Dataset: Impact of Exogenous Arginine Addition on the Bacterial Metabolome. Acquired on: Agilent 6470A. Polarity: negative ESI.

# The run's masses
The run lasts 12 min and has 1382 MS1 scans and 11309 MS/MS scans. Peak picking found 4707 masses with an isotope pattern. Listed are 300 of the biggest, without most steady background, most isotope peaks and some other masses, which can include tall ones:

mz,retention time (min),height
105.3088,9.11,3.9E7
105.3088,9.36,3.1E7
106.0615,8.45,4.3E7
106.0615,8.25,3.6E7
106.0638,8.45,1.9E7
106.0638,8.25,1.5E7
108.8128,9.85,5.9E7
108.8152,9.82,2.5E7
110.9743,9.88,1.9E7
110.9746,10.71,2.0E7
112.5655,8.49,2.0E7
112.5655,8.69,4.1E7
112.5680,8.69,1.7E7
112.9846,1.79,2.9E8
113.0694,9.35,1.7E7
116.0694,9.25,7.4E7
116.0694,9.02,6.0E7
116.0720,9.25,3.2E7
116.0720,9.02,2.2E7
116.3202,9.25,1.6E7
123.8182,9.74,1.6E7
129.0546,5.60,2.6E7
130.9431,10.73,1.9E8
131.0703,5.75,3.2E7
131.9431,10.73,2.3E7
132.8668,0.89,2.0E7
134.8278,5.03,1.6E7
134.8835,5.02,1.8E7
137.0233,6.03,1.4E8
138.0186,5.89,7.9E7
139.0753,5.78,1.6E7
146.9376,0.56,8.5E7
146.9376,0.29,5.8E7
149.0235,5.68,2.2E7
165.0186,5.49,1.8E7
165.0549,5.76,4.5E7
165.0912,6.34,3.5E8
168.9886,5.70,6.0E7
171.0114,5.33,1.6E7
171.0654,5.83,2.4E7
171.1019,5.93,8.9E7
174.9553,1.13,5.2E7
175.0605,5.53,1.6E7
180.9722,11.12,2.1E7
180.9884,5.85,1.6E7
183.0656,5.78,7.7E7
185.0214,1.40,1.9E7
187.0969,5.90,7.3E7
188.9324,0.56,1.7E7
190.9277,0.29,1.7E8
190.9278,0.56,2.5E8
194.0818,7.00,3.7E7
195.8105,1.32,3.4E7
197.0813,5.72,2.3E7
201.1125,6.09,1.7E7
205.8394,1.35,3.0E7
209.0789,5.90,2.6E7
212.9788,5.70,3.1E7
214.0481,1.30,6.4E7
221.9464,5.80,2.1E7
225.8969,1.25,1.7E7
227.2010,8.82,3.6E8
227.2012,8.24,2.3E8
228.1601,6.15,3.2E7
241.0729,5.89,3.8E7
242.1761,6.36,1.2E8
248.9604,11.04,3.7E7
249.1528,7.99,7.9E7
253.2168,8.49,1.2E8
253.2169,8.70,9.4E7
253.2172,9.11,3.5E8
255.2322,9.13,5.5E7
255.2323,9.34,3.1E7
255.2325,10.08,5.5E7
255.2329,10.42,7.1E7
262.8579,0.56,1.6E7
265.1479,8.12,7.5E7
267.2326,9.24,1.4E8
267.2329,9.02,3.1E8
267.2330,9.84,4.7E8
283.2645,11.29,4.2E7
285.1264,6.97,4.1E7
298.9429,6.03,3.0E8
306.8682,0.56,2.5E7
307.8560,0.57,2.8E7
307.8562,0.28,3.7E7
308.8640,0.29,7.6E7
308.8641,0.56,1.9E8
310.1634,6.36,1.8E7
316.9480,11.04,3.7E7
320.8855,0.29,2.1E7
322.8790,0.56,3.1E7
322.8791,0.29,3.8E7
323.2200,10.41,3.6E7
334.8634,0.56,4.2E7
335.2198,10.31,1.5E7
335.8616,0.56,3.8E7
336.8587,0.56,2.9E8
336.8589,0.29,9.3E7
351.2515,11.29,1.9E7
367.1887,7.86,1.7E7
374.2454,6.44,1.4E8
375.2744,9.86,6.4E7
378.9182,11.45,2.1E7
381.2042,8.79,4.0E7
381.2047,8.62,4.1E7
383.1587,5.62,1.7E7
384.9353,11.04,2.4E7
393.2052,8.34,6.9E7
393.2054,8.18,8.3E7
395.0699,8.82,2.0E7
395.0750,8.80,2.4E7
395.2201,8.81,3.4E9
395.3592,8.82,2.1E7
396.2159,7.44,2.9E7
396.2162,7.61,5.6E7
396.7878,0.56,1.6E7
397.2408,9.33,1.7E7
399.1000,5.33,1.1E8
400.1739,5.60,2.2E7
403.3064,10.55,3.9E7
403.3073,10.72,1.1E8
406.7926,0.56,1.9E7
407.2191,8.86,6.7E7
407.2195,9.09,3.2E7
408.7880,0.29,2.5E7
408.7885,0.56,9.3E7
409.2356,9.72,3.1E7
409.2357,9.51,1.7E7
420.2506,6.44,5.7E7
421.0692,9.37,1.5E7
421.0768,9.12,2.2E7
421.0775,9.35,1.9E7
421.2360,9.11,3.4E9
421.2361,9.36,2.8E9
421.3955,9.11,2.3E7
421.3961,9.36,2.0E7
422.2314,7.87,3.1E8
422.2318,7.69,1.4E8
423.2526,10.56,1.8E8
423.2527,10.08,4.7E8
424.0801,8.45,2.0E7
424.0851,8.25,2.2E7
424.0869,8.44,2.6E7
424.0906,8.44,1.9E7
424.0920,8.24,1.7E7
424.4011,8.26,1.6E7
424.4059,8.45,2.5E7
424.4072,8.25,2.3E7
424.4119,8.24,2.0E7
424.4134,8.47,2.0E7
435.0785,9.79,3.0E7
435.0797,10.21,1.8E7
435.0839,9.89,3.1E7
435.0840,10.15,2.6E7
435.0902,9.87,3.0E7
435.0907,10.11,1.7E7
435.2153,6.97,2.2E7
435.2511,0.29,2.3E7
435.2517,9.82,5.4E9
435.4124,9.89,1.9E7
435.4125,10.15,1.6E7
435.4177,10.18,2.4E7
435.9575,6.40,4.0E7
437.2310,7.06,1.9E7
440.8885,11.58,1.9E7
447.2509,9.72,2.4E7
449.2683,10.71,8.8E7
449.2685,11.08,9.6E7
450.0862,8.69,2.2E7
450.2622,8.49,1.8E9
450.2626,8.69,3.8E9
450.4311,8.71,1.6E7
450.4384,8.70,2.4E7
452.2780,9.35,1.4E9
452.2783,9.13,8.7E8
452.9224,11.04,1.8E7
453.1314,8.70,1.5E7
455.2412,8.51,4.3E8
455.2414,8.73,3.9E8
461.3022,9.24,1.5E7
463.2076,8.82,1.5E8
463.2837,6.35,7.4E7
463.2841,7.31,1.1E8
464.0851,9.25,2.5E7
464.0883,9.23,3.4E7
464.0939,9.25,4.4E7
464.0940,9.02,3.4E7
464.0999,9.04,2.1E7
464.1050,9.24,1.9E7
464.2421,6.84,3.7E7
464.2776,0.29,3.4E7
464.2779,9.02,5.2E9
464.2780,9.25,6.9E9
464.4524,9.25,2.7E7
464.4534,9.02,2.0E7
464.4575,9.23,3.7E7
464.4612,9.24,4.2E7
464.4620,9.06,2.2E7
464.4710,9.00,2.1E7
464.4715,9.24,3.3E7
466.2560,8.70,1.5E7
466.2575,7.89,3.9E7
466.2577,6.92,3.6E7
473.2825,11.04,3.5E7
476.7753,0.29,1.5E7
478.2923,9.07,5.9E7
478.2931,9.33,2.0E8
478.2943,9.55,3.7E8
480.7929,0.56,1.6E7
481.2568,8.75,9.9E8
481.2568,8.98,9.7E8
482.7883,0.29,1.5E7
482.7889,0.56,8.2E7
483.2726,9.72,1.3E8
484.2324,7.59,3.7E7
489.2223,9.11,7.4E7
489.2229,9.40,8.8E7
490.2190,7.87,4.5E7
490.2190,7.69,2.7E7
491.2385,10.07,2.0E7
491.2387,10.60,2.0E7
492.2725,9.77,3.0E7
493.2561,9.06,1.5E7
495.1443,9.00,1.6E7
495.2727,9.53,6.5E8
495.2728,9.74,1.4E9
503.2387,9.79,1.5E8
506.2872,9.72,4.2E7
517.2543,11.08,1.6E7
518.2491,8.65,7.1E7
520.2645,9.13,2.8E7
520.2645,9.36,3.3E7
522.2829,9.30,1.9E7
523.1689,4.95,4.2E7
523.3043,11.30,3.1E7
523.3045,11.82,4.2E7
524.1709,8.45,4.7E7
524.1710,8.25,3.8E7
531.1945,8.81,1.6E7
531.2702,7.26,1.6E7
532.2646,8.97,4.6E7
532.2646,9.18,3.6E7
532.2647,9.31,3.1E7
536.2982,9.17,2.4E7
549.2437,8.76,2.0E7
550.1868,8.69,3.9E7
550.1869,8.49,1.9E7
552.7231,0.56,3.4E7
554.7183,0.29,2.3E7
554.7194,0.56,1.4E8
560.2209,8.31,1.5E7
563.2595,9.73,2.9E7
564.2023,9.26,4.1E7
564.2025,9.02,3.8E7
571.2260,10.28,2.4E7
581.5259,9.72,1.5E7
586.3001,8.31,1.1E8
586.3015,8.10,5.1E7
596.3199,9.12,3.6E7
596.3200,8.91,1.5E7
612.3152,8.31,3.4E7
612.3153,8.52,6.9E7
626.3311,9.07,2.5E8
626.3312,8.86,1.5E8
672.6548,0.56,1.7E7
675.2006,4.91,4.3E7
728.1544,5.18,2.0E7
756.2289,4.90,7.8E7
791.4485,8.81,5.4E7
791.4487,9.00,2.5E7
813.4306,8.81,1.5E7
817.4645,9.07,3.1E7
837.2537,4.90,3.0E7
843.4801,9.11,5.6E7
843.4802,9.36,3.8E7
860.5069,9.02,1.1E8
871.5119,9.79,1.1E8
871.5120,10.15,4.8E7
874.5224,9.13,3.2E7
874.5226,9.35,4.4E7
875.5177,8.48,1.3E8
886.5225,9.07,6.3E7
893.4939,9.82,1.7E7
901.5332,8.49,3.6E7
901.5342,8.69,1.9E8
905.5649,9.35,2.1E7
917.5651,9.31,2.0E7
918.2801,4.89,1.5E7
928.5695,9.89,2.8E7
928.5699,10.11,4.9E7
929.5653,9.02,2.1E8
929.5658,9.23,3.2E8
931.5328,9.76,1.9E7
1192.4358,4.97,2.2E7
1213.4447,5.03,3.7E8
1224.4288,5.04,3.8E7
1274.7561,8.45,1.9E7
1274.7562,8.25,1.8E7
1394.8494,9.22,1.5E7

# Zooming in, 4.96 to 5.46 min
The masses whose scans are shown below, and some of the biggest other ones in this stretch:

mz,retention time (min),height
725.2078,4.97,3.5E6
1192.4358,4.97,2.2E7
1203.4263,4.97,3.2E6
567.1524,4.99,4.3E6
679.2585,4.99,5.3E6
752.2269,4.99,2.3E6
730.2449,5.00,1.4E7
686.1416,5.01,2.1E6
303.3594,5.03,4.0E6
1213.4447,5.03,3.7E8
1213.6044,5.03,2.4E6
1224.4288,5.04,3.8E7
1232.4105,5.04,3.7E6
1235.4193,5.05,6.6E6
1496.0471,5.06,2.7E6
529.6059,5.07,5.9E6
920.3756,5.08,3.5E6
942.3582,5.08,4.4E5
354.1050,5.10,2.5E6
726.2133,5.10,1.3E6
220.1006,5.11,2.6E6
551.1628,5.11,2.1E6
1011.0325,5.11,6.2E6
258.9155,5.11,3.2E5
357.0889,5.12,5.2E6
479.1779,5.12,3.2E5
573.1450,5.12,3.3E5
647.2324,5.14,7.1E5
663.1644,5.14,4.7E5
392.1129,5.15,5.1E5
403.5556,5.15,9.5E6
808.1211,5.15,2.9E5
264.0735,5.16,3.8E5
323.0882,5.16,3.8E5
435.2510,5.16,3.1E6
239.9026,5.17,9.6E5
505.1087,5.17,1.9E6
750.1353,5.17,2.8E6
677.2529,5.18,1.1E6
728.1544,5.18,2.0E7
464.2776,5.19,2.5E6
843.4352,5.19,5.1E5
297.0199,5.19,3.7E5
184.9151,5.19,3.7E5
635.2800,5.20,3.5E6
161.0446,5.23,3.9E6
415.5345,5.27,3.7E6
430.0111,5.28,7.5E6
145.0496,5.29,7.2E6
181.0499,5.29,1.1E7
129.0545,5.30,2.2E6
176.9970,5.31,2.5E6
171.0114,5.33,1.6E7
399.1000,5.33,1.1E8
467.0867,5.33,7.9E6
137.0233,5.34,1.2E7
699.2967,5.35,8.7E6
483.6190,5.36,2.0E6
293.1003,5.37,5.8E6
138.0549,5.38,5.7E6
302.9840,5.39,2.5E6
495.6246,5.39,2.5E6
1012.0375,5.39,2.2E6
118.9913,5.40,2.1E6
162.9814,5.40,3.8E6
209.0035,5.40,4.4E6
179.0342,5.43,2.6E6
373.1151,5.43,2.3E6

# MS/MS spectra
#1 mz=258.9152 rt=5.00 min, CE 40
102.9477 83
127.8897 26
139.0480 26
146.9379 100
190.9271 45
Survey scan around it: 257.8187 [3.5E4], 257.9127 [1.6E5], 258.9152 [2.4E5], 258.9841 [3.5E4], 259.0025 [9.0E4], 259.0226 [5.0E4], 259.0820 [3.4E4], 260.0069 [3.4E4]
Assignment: Likely inorganic or metal-containing ion.

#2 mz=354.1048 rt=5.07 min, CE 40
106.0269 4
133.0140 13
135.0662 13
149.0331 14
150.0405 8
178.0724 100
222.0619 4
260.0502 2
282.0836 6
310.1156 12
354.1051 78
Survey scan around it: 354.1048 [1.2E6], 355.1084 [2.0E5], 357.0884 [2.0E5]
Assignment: C13H16N5O7-; most likely C13H17N5O7 as [M-H]-. No structure assigned. Likely class: Purine nucleosides.
Assigned peaks:
- 178.0724 = C7H8N5O-
- 222.0619 = C8H8N5O3-
- 282.0836 = C10H12N5O5- (C3H4O2 lost)
- 310.1156 = C12H16N5O5- (CO2 lost)
- 354.1051 = C13H16N5O7- precursor
Candidates for C13H17N5O7 [M-H]-, with the chance of each:
- CC(Nc1nc(O)c2ncn(C3OC(CO)C(O)C3O)c2n1)C(=O)O 17%
- CC(C(=O)O)C12N=CN(C3OC(CO)C(O)C3O)C1=NC(=N)NC2=O 3%
- not listed 80%

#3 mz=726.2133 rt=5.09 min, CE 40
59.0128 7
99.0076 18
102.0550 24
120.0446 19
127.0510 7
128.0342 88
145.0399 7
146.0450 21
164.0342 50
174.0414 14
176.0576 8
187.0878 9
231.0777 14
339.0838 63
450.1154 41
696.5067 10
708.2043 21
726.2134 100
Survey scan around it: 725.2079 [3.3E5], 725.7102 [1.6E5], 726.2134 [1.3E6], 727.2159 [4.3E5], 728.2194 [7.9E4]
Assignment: [M-H]- of C30H33N9O13; best candidate, uncertain: Nc1nc2ncc(CN(C=O)c3ccc(C(=O)NC(CCC(=O)NC(CCC(=O)NC(CCC(=O)O)C(=O)O)C(=O)O)C(=O)O)cc3)nc2c(=O)[nH]1. Likely class: Carboxylic acids and derivatives.
Assigned peaks:
- 59.0128 = C2H3O2-
- 99.0076 = C4H3O3-
- 102.0550 = C4H8NO2-
- 120.0446 = C7H6NO-
- 127.0510 = C5H7N2O2-
- 128.0342 = C5H6NO3-
- 145.0399 = C8H5N2O-
- 146.0450 = C5H8NO4-
- 164.0342 = C8H6NO3-
- 176.0576 = C7H6N5O-
- 187.0878 = C11H11N2O-
- 231.0777 = C12H11N2O3-
- 708.2043 = C30H30N9O12- (H2O lost)
- 726.2134 = C30H32N9O13- precursor
Candidates for C30H33N9O13 [M-H]-, with the chance of each:
- Nc1nc2ncc(CN(C=O)c3ccc(C(=O)NC(CCC(=O)NC(CCC(=O)NC(CCC(=O)O)C(=O)O)C(=O)O)C(=O)O)cc3)nc2c(=O)[nH]1 52%
- not listed 48%

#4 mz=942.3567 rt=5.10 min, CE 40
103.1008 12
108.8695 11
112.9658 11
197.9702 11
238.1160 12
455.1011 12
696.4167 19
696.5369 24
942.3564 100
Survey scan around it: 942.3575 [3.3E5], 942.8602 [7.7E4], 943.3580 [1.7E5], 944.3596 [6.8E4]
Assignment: Ion formula probably C37H57N7NaO20-. Another ion of the same compound would help confirm this.

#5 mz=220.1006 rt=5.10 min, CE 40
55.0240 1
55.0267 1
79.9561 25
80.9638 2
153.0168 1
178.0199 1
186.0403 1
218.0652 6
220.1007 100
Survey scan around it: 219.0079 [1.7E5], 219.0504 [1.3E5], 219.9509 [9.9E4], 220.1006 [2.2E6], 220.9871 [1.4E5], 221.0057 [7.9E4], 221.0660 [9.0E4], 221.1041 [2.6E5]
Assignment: C9H18NO3S-; most likely C9H19NO3S as [M-H]-. No structure assigned.
Assigned peaks:
- 80.9638 = HO3S-
- 220.1007 = C9H18NO3S- precursor
Candidates for C9H19NO3S [M-H]-, with the chance of each:
- CAPS, O=S(=O)(O)CCCNC1CCCCC1 46%
- C[N+]1(CCCS(=O)(=O)[O-])CCCCC1 7%
- not listed 47%

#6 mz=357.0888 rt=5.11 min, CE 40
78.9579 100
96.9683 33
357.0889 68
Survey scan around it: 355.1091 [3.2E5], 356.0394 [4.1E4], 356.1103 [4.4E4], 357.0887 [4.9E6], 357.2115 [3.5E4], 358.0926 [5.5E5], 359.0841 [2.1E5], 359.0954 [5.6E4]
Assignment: Ion formula probably C11H22N2O7PS-.
Assigned peaks:
- 78.9579 = O3P-
- 96.9683 = H2O4P-
- 357.0889 = C11H22N2O7PS- precursor

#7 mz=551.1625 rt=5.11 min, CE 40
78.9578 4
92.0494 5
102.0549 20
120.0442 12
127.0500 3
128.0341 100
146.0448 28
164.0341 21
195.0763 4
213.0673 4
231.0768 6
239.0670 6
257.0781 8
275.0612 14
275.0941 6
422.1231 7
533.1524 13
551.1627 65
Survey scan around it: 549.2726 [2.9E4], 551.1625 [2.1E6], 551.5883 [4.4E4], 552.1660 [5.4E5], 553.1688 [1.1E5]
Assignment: C23H27N4O12-; most likely C23H28N4O12 as [M-H]-. No structure assigned.
Assigned peaks:
- 92.0494 = C6H6N-
- 102.0549 = C4H8NO2-
- 120.0442 = C7H6NO-
- 128.0341 = C5H6NO3-
- 146.0448 = C5H8NO4-
- 164.0341 = C8H6NO3-
- 195.0763 = C9H11N2O3-
- 213.0673 = C12H9N2O2-
- 231.0768 = C12H11N2O3-
- 239.0670 = C10H11N2O5-
- 257.0781 = C10H13N2O6-
- 533.1524 = C23H25N4O11- (H2O lost)
- 551.1627 = C23H27N4O12- precursor
Candidates for C23H28N4O12 [M-H]-, with the chance of each:
- O=CNc1ccc(C(=O)NC(CCC(=O)NC(CCC(=O)NC(CCC(=O)O)C(=O)O)C(=O)O)C(=O)O)cc1 (in silico) 14%
- not listed 86%

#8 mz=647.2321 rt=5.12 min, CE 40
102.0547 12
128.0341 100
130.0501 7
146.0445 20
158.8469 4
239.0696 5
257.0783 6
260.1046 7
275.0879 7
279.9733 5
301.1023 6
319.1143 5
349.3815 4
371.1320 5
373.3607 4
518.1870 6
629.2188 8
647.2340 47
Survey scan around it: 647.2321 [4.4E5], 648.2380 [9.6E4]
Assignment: Formula: undetermined. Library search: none.

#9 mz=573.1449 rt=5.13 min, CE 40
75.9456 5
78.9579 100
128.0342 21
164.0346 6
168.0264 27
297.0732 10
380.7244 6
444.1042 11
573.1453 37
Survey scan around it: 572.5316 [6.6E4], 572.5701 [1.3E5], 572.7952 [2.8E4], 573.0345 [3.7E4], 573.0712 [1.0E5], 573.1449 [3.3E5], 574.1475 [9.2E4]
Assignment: Elutes with scan 7, and together they fit one molecule, C23H28N4O12, as [M-H]- there and [M+Na-2H]- here. The ion is then C23H26N4NaO12-.

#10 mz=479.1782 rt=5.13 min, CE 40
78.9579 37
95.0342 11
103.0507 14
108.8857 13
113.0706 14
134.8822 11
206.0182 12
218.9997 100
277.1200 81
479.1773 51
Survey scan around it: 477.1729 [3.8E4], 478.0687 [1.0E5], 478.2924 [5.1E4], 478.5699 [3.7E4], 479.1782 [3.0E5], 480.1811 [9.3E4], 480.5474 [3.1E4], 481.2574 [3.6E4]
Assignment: C21H27N4O9-; most likely C21H28N4O9 as [M-H]-. No structure assigned. This scan alone may not settle the call.
Assigned peaks:
- 95.0342 = C2H7O4-
- 103.0507 = C3H7N2O2-
- 113.0706 = C5H9N2O-
- 206.0182 = C5H6N2O7-•
- 218.9997 = C4H3N4O7-
- 479.1773 = C21H27N4O9- precursor
Candidates for C21H28N4O9 [M-H]-, with the chance of each:
- NC(CO)C(=O)NC(CC(=O)O)C(=O)N1CCCC1C(=O)NC(Cc1ccc(O)cc1)C(=O)O (in silico) 16%
- not listed 84%

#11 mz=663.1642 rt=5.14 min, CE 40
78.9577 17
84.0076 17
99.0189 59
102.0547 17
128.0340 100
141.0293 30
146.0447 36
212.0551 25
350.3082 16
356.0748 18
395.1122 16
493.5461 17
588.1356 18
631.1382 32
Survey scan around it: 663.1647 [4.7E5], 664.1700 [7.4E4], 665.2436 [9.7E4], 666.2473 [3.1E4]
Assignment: Mass differences fit CH4O to 631.1382. Tentative formulas, best first: C22H36N2O19P-, score 0.27. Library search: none.

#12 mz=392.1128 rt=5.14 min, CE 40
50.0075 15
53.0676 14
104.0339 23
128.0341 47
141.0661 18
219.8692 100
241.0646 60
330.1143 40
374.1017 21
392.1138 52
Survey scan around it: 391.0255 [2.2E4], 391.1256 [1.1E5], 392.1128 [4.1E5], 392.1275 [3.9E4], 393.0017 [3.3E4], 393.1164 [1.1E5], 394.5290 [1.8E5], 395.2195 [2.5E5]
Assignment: Mass differences fit H2O to 374.1017. Formula: undetermined. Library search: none.

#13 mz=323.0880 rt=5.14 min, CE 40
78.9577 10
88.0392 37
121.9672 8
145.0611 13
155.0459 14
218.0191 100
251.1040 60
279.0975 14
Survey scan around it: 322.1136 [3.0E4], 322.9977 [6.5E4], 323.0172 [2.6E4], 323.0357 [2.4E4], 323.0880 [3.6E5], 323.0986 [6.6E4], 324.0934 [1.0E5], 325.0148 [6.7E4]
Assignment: Mass differences fit CO2 to 279.0975. Formula: undetermined. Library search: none.

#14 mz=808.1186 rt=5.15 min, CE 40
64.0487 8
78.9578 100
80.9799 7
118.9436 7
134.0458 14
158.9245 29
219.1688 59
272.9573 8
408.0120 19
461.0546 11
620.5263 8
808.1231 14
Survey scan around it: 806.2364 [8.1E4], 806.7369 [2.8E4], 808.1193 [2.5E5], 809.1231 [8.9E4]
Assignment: Likely Acetyl-CoA, CC(=O)SCCNC(=O)CCNC(=O)C(O)C(C)(C)COP(=O)(O)OP(=O)(O)OCC1OC(n2cnc3c(N)ncnc32)C(O)C1OP(=O)(O)O or a close isomer (C23H38N7O17P3S, [M-H]-). Likely class: Fatty Acyls.
Assigned peaks:
- 78.9578 = O3P-
- 80.9799 = C4HS-
- 808.1231 = C23H37N7O17P3S- precursor
Candidates for C23H38N7O17P3S [M-H]-, with the chance of each:
- Acetyl-CoA, CC(=O)SCCNC(=O)CCNC(=O)C(O)C(C)(C)COP(=O)(O)OP(=O)(O)OCC1OC(n2cnc3c(N)ncnc32)C(O)C1OP(=O)(O)O 26%
- CC(C)(COP(=O)(O)OP(=O)(O)OCC1OC(n2cnc3c(N)ncnc32)C(O)C1OP(=O)(O)O)C(O)C(=O)NCCC(=O)NCCSCC=O 4%
- CC(=O)SCCNC(=O)CCNC(=O)C(O)C(C)(C)COP(=O)(O)OP(=O)(O)OCC1OC(n2cnc3c(N)ncnc32)C(OP(=O)(O)O)C1O 3%
- not listed 67%

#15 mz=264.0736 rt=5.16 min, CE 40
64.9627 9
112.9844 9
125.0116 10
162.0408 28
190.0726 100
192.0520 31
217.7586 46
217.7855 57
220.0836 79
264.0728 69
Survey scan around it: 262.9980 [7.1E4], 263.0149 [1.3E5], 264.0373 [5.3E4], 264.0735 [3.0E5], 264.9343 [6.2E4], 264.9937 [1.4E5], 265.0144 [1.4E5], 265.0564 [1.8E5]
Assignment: The ion is C10H10N5O4-. Likely class: Pteridines and derivatives.
Assigned peaks:
- 162.0408 = C6H4N5O-
- 190.0726 = C8H8N5O- (C2H2O3 lost)
- 192.0520 = C7H6N5O2- (C3H4O2 lost)
- 220.0836 = C9H10N5O2- (CO2 lost)
- 264.0728 = C10H10N5O4- precursor

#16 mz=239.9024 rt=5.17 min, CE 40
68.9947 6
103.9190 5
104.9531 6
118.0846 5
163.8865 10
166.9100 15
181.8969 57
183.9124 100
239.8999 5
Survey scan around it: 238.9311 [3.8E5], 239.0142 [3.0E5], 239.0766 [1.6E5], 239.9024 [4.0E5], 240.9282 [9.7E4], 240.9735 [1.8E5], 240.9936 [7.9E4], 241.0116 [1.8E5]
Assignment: Likely inorganic or metal-containing ion.

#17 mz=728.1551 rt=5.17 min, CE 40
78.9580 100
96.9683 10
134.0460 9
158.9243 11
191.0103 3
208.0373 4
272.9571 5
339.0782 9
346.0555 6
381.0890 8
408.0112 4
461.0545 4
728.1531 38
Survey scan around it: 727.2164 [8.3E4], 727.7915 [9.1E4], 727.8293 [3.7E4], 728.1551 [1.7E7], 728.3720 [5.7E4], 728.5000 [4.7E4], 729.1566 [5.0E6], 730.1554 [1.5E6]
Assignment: C23H36N7O14P2S-; most likely C23H37N7O14P2S as [M-H]-. No structure assigned. Likely class: Fatty Acyls.
Assigned peaks:
- 78.9580 = O3P-
- 96.9683 = H2O4P-
- 728.1531 = C23H36N7O14P2S- precursor
Candidates for C23H37N7O14P2S [M-H]-, with the chance of each:
- 3'-dephospho-acetyl-coenzyme A, CC(=O)SCCNC(=O)CCNC(=O)C(O)C(C)(C)COP(=O)(O)OP(=O)(O)OCC1OC(n2cnc3c(N)ncnc32)C(O)C1O 43%
- not listed 57%

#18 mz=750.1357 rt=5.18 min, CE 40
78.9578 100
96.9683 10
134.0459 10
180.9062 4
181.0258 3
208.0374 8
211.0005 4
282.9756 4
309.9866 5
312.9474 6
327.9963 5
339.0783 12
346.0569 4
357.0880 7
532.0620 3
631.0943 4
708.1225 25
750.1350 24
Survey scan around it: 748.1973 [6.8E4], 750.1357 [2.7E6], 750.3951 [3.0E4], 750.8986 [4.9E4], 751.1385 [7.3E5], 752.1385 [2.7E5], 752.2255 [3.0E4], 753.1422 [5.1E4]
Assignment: Elutes with scan 17, and the two masses fit one molecule, C23H37N7O14P2S, as [M-H]- there and [M+Na-2H]- here. [M+Na-2H]- of C23H37N7O14P2S; a weak lead is 3'-dephospho-acetyl-coenzyme A, CC(=O)SCCNC(=O)CCNC(=O)C(O)C(C)(C)COP(=O)(O)OP(=O)(O)OCC1OC(n2cnc3c(N)ncnc32)C(O)C1O or something close to it. Likely class: Fatty Acyls. Another ion of the same compound would help confirm this.
Assigned peaks:
- 78.9578 = O3P-
- 96.9683 = H2O4P-
- 750.1350 = C23H35N7NaO14P2S- precursor

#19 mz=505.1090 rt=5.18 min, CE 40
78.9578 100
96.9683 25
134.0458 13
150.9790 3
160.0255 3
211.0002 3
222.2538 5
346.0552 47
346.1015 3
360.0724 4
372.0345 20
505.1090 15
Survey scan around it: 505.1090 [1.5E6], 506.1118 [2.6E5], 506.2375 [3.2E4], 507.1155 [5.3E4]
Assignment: C16H22N6O11P-; most likely C16H23N6O11P as [M-H]-. No structure assigned. Likely class: Purine nucleotides.
Assigned peaks:
- 78.9578 = O3P-
- 96.9683 = H2O4P-
- 372.0345 = C11H11N5O8P-
- 505.1090 = C16H22N6O11P- precursor
Candidates for C16H23N6O11P [M-H]-, with the chance of each:
- COC(=O)C(NC(=O)Nc1ncnc2c1ncn2C1OC(COP(=O)(O)O)C(O)C1O)C(C)O (in silico) 15%
- not listed 85%

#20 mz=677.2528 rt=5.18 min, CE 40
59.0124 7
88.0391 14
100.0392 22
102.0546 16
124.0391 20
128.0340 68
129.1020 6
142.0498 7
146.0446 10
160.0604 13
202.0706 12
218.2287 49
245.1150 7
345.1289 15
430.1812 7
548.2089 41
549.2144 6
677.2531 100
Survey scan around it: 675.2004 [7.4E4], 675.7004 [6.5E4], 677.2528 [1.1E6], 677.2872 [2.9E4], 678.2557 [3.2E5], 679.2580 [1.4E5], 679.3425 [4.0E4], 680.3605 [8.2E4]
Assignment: Ion formula probably C27H41N4O16-.
Assigned peaks:
- 88.0391 = C3H6NO2-
- 100.0392 = C4H6NO2-
- 124.0391 = C6H6NO2-
- 128.0340 = C5H6NO3-
- 129.1020 = C6H13N2O-
- 142.0498 = C6H8NO3-
- 146.0446 = C5H8NO4-
- 160.0604 = C6H10NO4-
- 202.0706 = C8H12NO5-
- 245.1150 = C10H17N2O5-
- 430.1812 = C18H28N3O9-
- 548.2089 = C22H34N3O13-
- 677.2531 = C27H41N4O16- precursor

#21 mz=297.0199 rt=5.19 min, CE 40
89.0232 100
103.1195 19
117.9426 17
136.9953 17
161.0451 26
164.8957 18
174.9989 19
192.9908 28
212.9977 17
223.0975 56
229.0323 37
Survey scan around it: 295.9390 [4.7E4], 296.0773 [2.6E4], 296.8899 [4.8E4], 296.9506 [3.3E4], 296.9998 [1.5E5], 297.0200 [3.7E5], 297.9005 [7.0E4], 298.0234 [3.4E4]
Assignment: Ion formula probably C8H7F6O5-. Another ion of the same compound would help confirm this.

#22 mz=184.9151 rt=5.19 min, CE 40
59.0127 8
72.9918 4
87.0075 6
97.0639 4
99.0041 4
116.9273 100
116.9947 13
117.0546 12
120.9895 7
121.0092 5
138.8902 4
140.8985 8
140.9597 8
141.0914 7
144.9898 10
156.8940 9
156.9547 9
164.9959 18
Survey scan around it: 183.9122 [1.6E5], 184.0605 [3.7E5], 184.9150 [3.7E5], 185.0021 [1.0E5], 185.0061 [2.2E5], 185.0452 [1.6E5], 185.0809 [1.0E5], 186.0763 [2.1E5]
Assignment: Formula: undetermined. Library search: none. The spectrum may be mixed.

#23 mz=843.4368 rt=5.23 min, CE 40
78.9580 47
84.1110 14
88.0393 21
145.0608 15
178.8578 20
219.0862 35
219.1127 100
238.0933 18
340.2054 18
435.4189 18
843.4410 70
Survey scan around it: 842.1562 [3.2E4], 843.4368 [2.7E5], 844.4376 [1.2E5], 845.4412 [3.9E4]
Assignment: Formula: undetermined. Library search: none.

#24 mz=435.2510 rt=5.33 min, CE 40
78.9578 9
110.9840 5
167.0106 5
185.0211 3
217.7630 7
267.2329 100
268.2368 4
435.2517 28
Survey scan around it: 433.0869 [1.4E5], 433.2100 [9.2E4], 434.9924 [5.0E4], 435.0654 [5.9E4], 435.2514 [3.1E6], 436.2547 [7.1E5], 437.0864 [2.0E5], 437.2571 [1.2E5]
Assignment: Lipid LPA 18:1 (C21H41O7P, [M-H]-); chains and positions are not fixed.
Assigned peaks:
- 78.9578 = O3P-
- 110.9840 = CH4O4P-
- 167.0106 = C4H8O5P-
- 267.2329 = C17H31O2-
- 435.2517 = C21H40O7P- precursor

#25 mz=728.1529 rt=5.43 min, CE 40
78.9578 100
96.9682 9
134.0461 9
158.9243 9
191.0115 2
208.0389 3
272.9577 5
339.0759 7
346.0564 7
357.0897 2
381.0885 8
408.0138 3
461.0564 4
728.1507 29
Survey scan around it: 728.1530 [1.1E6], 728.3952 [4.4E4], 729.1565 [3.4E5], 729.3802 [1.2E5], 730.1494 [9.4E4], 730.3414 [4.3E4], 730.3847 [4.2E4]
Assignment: This mass peaks at the same time as that of scan 18, and together they fit one molecule, C23H37N7O14P2S, as [M+Na-2H]- there and [M-H]- here. So this ion is probably C23H36N7O14P2S-.
Assigned peaks:
- 78.9578 = O3P-
- 96.9682 = H2O4P-
- 728.1507 = C23H36N7O14P2S- precursor
Candidates for C23H37N7O14P2S [M-H]-, with the chance of each:
- 3'-dephospho-acetyl-coenzyme A, CC(=O)SCCNC(=O)CCNC(=O)C(O)C(C)(C)COP(=O)(O)OP(=O)(O)OCC1OC(n2cnc3c(N)ncnc32)C(O)C1O 43%
- not listed 57%

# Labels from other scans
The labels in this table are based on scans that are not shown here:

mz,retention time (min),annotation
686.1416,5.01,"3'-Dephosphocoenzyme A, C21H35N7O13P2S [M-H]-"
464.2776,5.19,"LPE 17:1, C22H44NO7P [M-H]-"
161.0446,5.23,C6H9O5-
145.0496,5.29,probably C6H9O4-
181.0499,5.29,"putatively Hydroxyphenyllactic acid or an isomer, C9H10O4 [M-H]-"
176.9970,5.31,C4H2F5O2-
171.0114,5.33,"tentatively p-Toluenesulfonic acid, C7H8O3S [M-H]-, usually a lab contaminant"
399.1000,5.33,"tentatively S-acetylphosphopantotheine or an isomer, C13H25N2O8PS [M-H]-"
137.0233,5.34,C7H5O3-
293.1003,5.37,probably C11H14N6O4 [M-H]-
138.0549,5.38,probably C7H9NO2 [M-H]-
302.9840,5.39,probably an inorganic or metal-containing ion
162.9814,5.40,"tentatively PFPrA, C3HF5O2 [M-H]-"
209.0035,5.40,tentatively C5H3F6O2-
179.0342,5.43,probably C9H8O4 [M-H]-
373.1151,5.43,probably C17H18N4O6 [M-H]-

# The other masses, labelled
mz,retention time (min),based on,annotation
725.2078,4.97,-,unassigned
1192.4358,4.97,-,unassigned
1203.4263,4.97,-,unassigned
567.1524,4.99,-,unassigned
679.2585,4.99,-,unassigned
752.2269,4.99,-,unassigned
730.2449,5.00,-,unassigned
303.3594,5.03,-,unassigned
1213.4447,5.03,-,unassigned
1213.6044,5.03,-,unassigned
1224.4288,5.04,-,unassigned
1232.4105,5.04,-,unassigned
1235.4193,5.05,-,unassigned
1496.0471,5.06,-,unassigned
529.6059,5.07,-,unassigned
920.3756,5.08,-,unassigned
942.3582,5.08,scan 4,tentatively C37H57N7NaO20-
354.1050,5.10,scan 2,probably C13H17N5O7 [M-H]-
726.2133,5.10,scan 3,"tentatively Nc1nc2ncc(CN(C=O)c3ccc(C(=O)NC(CCC(=O)NC(CCC(=O)NC(CCC(=O)O)C(=O)O)C(=O)O)C(=O)O)cc3)nc2c(=O)[nH]1, C30H33N9O13 [M-H]-"
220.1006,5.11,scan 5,probably C9H19NO3S [M-H]-
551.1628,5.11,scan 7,probably C23H28N4O12 [M-H]-
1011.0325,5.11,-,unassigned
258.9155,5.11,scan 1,probably an inorganic or metal-containing ion
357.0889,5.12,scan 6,tentatively C11H22N2O7PS-
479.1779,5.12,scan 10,probably C21H28N4O9 [M-H]-
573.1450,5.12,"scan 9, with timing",probably [M+Na-2H]- of the molecule that gives 551.1628 (C23H28N4O12)
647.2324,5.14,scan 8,unassigned
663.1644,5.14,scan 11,unassigned
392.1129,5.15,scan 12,unassigned
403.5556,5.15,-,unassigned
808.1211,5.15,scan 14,"likely Acetyl-CoA or an isomer, C23H38N7O17P3S [M-H]-"
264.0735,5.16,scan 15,C10H10N5O4-
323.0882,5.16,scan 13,unassigned
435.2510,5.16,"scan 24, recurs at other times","LPA 18:1, C21H41O7P [M-H]- (perhaps background, or a peak's tail)"
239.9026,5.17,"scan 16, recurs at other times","probably an inorganic or metal-containing ion (perhaps background, or a peak's tail)"
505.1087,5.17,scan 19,probably C16H23N6O11P [M-H]-
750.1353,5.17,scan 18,"tentatively 3'-dephospho-acetyl-coenzyme A or an isomer, C23H37N7O14P2S [M+Na-2H]-"
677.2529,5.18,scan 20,tentatively C27H41N4O16-
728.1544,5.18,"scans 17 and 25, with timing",probably [M-H]- of the molecule that gives 750.1353 (tentatively 3'-dephospho-acetyl-coenzyme A or an isomer)
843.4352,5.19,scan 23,unassigned
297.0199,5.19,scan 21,tentatively C8H7F6O5-
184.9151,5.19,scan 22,unassigned
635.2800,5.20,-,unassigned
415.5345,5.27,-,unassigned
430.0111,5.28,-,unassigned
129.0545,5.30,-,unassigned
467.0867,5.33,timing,probably [M-H+HCOONa]- of the molecule that gives 399.1000 (tentatively S-acetylphosphopantotheine or an isomer)
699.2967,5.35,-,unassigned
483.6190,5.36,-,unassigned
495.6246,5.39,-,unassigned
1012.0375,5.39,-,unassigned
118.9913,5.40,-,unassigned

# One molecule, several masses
- At 5.11 min, 2 masses probably come from one molecule, C23H28N4O12: 551.1628 [M-H]- and 573.1450 [M+Na-2H]-.
- At 5.17 min, 2 masses probably come from one molecule, tentatively 3'-dephospho-acetyl-coenzyme A or an isomer (C23H37N7O14P2S): 750.1353 [M+Na-2H]- and 728.1544 [M-H]-.
- At 5.33 min, 2 masses probably come from one molecule, tentatively S-acetylphosphopantotheine or an isomer (C13H25N2O8PS): 399.1000 [M-H]- and 467.0867 [M-H+HCOONa]-.